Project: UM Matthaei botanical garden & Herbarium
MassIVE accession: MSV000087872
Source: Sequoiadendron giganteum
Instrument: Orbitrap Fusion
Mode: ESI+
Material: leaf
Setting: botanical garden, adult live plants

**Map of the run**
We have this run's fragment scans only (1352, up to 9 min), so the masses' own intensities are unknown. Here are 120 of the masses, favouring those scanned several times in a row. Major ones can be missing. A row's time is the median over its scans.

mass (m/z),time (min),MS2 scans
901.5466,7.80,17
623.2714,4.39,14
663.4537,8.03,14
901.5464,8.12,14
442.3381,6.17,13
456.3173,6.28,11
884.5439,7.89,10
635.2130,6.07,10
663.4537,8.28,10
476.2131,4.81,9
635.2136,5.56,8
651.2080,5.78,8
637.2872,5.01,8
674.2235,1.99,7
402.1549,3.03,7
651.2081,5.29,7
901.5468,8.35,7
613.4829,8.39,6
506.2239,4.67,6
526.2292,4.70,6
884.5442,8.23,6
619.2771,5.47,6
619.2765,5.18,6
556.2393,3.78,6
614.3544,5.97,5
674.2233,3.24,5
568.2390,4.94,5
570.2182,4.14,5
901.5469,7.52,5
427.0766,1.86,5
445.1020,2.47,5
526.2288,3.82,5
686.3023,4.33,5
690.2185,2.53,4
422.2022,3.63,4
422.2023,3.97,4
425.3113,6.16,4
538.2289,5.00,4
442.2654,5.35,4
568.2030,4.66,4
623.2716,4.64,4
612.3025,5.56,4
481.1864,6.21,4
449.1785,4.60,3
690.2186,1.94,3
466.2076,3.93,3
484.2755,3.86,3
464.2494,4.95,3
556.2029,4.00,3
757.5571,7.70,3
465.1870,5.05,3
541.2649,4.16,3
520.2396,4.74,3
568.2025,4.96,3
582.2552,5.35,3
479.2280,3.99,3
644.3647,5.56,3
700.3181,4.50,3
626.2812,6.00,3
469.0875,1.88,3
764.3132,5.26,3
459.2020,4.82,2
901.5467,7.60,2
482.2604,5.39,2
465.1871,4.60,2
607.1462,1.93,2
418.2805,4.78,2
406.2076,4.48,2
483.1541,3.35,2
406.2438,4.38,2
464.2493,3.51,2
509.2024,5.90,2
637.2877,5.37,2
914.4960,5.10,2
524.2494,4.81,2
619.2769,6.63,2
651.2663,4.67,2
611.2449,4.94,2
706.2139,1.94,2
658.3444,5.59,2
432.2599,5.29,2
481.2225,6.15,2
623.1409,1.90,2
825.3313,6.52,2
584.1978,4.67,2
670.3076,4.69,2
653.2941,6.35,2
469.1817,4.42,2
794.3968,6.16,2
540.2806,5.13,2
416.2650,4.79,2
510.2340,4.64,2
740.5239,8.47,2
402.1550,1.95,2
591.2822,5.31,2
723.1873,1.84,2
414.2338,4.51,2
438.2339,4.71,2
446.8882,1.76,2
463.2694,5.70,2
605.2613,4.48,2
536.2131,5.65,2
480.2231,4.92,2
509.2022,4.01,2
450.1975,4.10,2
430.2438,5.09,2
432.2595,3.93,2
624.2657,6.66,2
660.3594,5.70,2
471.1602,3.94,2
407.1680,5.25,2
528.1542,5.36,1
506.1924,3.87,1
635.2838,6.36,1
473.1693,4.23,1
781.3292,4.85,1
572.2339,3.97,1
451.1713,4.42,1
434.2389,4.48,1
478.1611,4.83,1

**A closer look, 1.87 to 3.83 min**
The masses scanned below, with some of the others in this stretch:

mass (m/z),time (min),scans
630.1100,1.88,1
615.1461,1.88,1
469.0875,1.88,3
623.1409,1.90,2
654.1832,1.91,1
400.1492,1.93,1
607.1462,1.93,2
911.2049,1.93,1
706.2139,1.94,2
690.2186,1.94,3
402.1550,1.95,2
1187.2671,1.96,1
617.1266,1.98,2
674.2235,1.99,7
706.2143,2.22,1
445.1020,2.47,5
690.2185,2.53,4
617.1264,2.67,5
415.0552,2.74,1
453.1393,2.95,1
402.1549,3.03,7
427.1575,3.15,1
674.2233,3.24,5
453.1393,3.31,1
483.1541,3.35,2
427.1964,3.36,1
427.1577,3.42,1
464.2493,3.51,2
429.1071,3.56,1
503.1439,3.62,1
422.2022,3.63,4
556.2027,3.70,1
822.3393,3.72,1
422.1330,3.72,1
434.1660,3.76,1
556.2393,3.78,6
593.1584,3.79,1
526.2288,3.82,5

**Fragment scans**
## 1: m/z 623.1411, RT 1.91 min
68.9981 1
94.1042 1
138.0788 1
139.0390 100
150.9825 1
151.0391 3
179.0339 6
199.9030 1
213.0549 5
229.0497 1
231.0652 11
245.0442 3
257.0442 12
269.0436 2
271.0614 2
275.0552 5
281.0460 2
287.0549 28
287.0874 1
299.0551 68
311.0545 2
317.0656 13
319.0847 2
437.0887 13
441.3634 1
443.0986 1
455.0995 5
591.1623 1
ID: Likely formula C31H26O14 ([M+H]+, ion C31H27O14+). (p = 0.92).
Fragment ions: 139.0390 C7H7O3+; 179.0339 C9H7O4+; 213.0549 C13H9O3+; 231.0652 C13H11O4+; 257.0442 C14H9O5+; 275.0552 C14H11O6+; 287.0549 C15H11O6+; 299.0551 C16H11O6+; 317.0656 C16H13O7+; 437.0887 C23H17O9+; 455.0995 C23H19O10+

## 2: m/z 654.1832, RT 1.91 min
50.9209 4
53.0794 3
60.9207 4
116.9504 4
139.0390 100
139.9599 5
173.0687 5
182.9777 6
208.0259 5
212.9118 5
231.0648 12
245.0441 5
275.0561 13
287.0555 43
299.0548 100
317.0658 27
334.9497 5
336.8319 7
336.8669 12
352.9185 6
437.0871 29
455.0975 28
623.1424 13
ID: Tentative formulas, best first: C33H36NO9S2+ 0.17. Precursor loses CH5N to 623.1424. Fragments with one fitting formula: 139.0390 C7H7O3+.

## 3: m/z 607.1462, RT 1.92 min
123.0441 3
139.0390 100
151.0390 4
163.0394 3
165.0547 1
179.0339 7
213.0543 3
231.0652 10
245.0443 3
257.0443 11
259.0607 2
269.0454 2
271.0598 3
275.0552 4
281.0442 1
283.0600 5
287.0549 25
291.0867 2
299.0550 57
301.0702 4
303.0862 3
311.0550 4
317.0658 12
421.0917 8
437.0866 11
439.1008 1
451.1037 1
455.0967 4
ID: Tentative formulas, best first: C31H27O13+ 0.38. Fragments with one fitting formula: 139.0390 C7H7O3+.

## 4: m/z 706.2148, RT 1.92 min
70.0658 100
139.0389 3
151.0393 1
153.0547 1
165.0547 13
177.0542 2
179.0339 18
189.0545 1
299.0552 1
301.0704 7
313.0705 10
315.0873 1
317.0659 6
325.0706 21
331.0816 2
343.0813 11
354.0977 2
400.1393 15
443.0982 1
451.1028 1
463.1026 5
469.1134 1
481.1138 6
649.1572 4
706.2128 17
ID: Likely formula C36H35NO14 ([M+H]+, ion C36H36NO14+). A better scan would help confirm this. (p = 0.74).
Fragment ions: 70.0658 C4H8N+; 165.0547 C9H9O3+; 179.0339 C9H7O4+; 301.0704 C16H13O6+; 313.0705 C17H13O6+; 317.0659 C16H13O7+; 325.0706 C18H13O6+; 343.0813 C18H15O7+; 400.1393 C21H22NO7+; 463.1026 C25H19O9+; 481.1138 C25H21O10+; 706.2128 C36H36NO14+ precursor

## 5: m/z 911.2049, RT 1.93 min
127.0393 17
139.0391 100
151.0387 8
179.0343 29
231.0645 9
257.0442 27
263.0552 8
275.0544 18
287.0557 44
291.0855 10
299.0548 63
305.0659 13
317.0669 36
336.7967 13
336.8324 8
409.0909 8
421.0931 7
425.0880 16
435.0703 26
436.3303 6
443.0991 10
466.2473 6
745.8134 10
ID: Fragments with one fitting formula: 139.0391 C7H7O3+, 127.0393 C6H7O3+.

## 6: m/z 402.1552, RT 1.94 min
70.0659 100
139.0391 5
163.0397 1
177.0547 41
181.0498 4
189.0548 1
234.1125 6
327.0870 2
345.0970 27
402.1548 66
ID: Tentative composition C21H24NO7+. (p = 0.65).
Fragment ions: 70.0659 C4H8N+; 139.0391 C7H7O3+; 177.0547 C10H9O3+; 234.1125 C13H16NO3+; 345.0970 C18H17O7+ (C3H7N lost); 402.1548 C21H24NO7+ precursor
Chance of each structure for C21H23NO7 [M+H]+: 11% Oc1cc(C2Oc3c(c(O)cc(O)c3C3CCN3C3CC3)CC2O)cc(O)c1O (in silico); 89% not listed

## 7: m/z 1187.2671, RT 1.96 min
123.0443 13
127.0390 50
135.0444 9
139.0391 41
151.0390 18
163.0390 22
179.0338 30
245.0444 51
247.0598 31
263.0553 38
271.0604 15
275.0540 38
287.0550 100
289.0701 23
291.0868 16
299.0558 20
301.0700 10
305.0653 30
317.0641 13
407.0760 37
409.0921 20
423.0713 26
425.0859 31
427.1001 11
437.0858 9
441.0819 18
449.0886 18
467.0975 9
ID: Fragments with one fitting formula: 139.0391 C7H7O3+, 127.0390 C6H7O3+, 123.0443 C7H7O2+.

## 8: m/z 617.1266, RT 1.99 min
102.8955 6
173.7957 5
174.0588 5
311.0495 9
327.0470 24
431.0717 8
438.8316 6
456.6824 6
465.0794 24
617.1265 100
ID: Tentative composition C30H26NaO13+. A better scan would help confirm this. (p = 0.82).
Fragment ions: 327.0470 C15H12NaO7+; 465.0794 C22H18NaO10+; 617.1265 C30H26NaO13+ precursor

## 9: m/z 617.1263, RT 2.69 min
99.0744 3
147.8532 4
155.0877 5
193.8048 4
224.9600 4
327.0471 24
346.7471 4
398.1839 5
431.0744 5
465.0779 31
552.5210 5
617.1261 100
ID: Tentative composition C30H26NaO13+. A better scan would help confirm this.

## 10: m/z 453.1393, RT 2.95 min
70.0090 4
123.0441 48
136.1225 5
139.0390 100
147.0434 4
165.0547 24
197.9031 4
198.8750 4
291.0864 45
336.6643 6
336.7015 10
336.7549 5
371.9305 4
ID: Likely formula C21H24O11 ([M+H]+, ion C21H25O11+). (p = 0.96).
Fragment ions: 123.0441 C7H7O2+; 139.0390 C7H7O3+; 147.0434 C9H7O2+; 165.0547 C9H9O3+; 291.0864 C15H15O6+
Chance of each structure for C21H24O11 [M+H]+: 50% Catechin 7-O-glucopyranoside, OCC1OC(Oc2cc(O)c3c(c2)OC(c2ccc(O)c(O)c2)C(O)C3)C(O)C(O)C1O; 17% Catechin-5-O-glucoside, OCC1OC(Oc2cc(O)cc3c2CC(O)C(c2ccc(O)c(O)c2)O3)C(O)C(O)C1O; 7% Catechin 4'-O-glucopyranoside, OCC1OC(Oc2ccc(C3Oc4cc(O)cc(O)c4CC3O)cc2O)C(O)C(O)C1O; 5% Catechin 3'-glucoside, OCC1OC(Oc2cc(C3Oc4cc(O)cc(O)c4CC3O)ccc2O)C(O)C(O)C1O; 21% not listed

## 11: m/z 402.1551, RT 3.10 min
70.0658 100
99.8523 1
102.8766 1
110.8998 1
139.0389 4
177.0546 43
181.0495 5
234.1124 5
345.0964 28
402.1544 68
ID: Tentative composition C21H24NO7+. (p = 0.65).
Fragment ions: 70.0658 C4H8N+; 177.0546 C10H9O3+; 181.0495 C9H9O4+; 234.1124 C13H16NO3+; 345.0964 C18H17O7+ (C3H7N lost); 402.1544 C21H24NO7+ precursor

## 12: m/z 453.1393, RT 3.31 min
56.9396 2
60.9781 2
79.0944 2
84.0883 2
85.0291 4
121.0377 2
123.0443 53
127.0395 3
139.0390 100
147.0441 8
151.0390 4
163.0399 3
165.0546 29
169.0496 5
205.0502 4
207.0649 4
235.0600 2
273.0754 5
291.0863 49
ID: Likely formula C21H24O11 ([M+H]+, ion C21H25O11+). (p = 0.98). Class: Flavonoids.
Fragment ions: 123.0443 C7H7O2+; 139.0390 C7H7O3+; 147.0441 C9H7O2+; 151.0390 C8H7O3+; 165.0546 C9H9O3+; 169.0496 C8H9O4+; 205.0502 C11H9O4+; 273.0754 C15H13O5+; 291.0863 C15H15O6+
Chance of each structure for C21H24O11 [M+H]+: 50% Catechin 7-O-glucopyranoside, OCC1OC(Oc2cc(O)c3c(c2)OC(c2ccc(O)c(O)c2)C(O)C3)C(O)C(O)C1O; 17% Catechin-5-O-glucoside, OCC1OC(Oc2cc(O)cc3c2CC(O)C(c2ccc(O)c(O)c2)O3)C(O)C(O)C1O; 7% Catechin 4'-O-glucopyranoside, OCC1OC(Oc2ccc(C3Oc4cc(O)cc(O)c4CC3O)cc2O)C(O)C(O)C1O; 5% Catechin 3'-glucoside, OCC1OC(Oc2cc(C3Oc4cc(O)cc(O)c4CC3O)ccc2O)C(O)C(O)C1O; 21% not listed

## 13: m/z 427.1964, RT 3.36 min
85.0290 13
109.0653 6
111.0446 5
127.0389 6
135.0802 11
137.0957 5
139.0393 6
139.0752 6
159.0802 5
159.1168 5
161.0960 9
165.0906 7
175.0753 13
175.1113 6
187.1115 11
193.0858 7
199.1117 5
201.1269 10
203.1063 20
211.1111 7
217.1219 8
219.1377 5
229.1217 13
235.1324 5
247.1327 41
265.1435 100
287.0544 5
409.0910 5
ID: Likely formula C21H30O9 ([M+H]+, ion C21H31O9+). (p = 0.93).
Fragment ions: 85.0290 C4H5O2+; 109.0653 C7H9O+; 111.0446 C6H7O2+; 127.0389 C6H7O3+; 135.0802 C9H11O+; 137.0957 C9H13O+; 139.0393 C7H7O3+; 139.0752 C8H11O2+; 159.0802 C11H11O+; 159.1168 C12H15+; 161.0960 C11H13O+; 165.0906 C10H13O2+; 175.0753 C11H11O2+; 175.1113 C12H15O+; 187.1115 C13H15O+; 193.0858 C11H13O3+; 199.1117 C14H15O+; 201.1269 C14H17O+; 203.1063 C13H15O2+; 211.1111 C15H15O+; 217.1219 C14H17O2+; 219.1377 C14H19O2+; 229.1217 C15H17O2+; 235.1324 C14H19O3+; 247.1327 C15H19O3+; 265.1435 C15H21O4+

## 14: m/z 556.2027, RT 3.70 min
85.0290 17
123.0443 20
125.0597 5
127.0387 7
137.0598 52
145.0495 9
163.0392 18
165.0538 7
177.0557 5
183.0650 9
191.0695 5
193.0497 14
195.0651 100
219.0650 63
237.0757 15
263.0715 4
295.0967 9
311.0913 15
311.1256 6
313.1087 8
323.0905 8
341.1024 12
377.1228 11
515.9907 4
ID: Likely formula C25H30O13 ([M+NH4]+, ion C25H34NO13+). (p = 1.00). Class: Lignan glycosides.
Fragment ions: 85.0290 C4H5O2+; 123.0443 C7H7O2+; 125.0597 C7H9O2+; 127.0387 C6H7O3+; 137.0598 C8H9O2+; 145.0495 C6H9O4+; 163.0392 C9H7O3+; 177.0557 C10H9O3+; 183.0650 C9H11O4+; 193.0497 C10H9O4+; 195.0651 C10H11O4+; 219.0650 C12H11O4+; 237.0757 C12H13O5+; 263.0715 C17H11O3+; 295.0967 C18H15O4+; 377.1228 C19H21O8+

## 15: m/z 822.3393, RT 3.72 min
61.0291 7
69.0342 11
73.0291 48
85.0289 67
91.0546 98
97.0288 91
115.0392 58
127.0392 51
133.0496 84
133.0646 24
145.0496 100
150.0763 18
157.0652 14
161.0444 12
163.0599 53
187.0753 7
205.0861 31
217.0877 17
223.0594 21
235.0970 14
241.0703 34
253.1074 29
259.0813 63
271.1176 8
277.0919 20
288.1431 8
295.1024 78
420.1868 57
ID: Fragments with one fitting formula: 150.0763 C5H12NO4+, 145.0496 C6H9O4+, 133.0496 C5H9O4+, 127.0392 C6H7O3+, 115.0392 C5H7O3+, 97.0288 C5H5O2+, 91.0546 C7H7+, 85.0289 C4H5O2+, 73.0291 C3H5O2+, 69.0342 C4H5O+. Commonly read as 91.0546 (benzyl or tropylium), though other structures fit.

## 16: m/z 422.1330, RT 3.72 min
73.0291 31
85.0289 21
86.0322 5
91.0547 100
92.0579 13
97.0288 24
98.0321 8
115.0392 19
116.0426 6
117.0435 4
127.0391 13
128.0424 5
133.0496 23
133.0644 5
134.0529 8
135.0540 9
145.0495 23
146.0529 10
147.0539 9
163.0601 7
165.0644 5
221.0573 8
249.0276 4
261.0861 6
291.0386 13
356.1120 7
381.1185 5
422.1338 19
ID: Fragments with one fitting formula: 133.0496 C5H9O4+, 127.0391 C6H7O3+, 115.0392 C5H7O3+, 97.0288 C5H5O2+, 91.0547 C7H7+, 85.0289 C4H5O2+, 73.0291 C3H5O2+. Commonly read as 91.0547 (benzyl or tropylium), though other structures fit.

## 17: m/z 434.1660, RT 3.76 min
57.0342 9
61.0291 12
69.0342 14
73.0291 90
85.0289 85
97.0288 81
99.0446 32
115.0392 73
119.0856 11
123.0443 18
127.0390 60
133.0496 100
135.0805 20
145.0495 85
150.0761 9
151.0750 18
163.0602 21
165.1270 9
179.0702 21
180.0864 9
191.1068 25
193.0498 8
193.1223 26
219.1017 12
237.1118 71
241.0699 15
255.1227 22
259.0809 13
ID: Likely formula C18H24O11 ([M+NH4]+, ion C18H28NO11+). (p = 0.96). Class: Organooxygen compounds.
Fragment ions: 57.0342 C3H5O+; 61.0291 C2H5O2+; 69.0342 C4H5O+; 73.0291 C3H5O2+; 85.0289 C4H5O2+; 97.0288 C5H5O2+; 99.0446 C5H7O2+; 115.0392 C5H7O3+; 119.0856 C9H11+; 123.0443 C7H7O2+; 127.0390 C6H7O3+; 133.0496 C5H9O4+; 135.0805 C9H11O+; 145.0495 C6H9O4+; 150.0761 C5H12NO4+; 151.0750 C9H11O2+; 163.0602 C6H11O5+; 165.1270 C11H17O+; 179.0702 C10H11O3+; 180.0864 C6H14NO5+; 191.1068 C12H15O2+; 193.0498 C10H9O4+; 193.1223 C12H17O2+; 219.1017 C13H15O3+; 237.1118 C13H17O4+; 255.1227 C13H19O5+; 259.0809 C11H15O7+
Chance of each structure for C18H24O11 [M+NH4]+: 49% O=C(OC1OC(COC2OCC(O)C(O)C2O)C(O)C(O)C1O)c1ccccc1; 7% Paeonicluside, O=Cc1ccccc1OC1OC(COC2OCC(O)C(O)C2O)C(O)C(O)C1O; 44% not listed

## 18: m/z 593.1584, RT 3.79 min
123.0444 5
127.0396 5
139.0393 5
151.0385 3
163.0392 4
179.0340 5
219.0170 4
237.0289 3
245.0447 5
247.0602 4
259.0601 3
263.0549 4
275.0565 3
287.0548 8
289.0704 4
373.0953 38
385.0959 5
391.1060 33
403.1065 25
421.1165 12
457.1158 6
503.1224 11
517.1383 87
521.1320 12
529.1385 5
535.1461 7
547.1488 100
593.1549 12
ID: Fragments with one fitting formula: 139.0393 C7H7O3+, 127.0396 C6H7O3+, 123.0444 C7H7O2+.

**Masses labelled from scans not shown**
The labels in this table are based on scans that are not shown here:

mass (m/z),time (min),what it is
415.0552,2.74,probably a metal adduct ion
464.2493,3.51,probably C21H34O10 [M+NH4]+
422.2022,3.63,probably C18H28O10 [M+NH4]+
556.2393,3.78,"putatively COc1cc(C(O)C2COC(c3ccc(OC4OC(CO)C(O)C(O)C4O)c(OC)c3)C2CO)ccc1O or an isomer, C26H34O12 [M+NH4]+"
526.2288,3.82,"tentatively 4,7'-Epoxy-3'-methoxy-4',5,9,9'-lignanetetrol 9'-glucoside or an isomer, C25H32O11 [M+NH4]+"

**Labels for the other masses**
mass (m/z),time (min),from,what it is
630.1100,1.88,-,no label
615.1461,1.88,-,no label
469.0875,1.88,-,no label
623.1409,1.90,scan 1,probably C31H26O14 [M+H]+
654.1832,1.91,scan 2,no label
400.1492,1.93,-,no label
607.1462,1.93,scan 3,no label
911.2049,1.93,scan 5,no label
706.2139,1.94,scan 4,probably C36H35NO14 [M+H]+
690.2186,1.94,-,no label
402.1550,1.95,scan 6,tentatively C21H24NO7+
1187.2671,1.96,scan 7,no label
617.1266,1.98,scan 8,tentatively C30H26NaO13+
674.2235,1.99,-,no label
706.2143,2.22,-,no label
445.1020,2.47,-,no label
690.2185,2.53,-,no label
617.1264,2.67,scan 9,tentatively C30H26NaO13+
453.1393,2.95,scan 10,probably C21H24O11 [M+H]+
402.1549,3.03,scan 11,tentatively C21H24NO7+
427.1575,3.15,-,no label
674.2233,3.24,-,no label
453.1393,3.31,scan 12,probably C21H24O11 [M+H]+
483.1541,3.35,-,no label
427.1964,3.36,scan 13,probably C21H30O9 [M+H]+
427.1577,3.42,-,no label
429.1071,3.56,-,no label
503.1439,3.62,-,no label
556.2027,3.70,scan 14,probably C25H30O13 [M+NH4]+
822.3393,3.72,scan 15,no label
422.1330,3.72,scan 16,no label
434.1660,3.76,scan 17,probably C18H24O11 [M+NH4]+
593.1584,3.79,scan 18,no label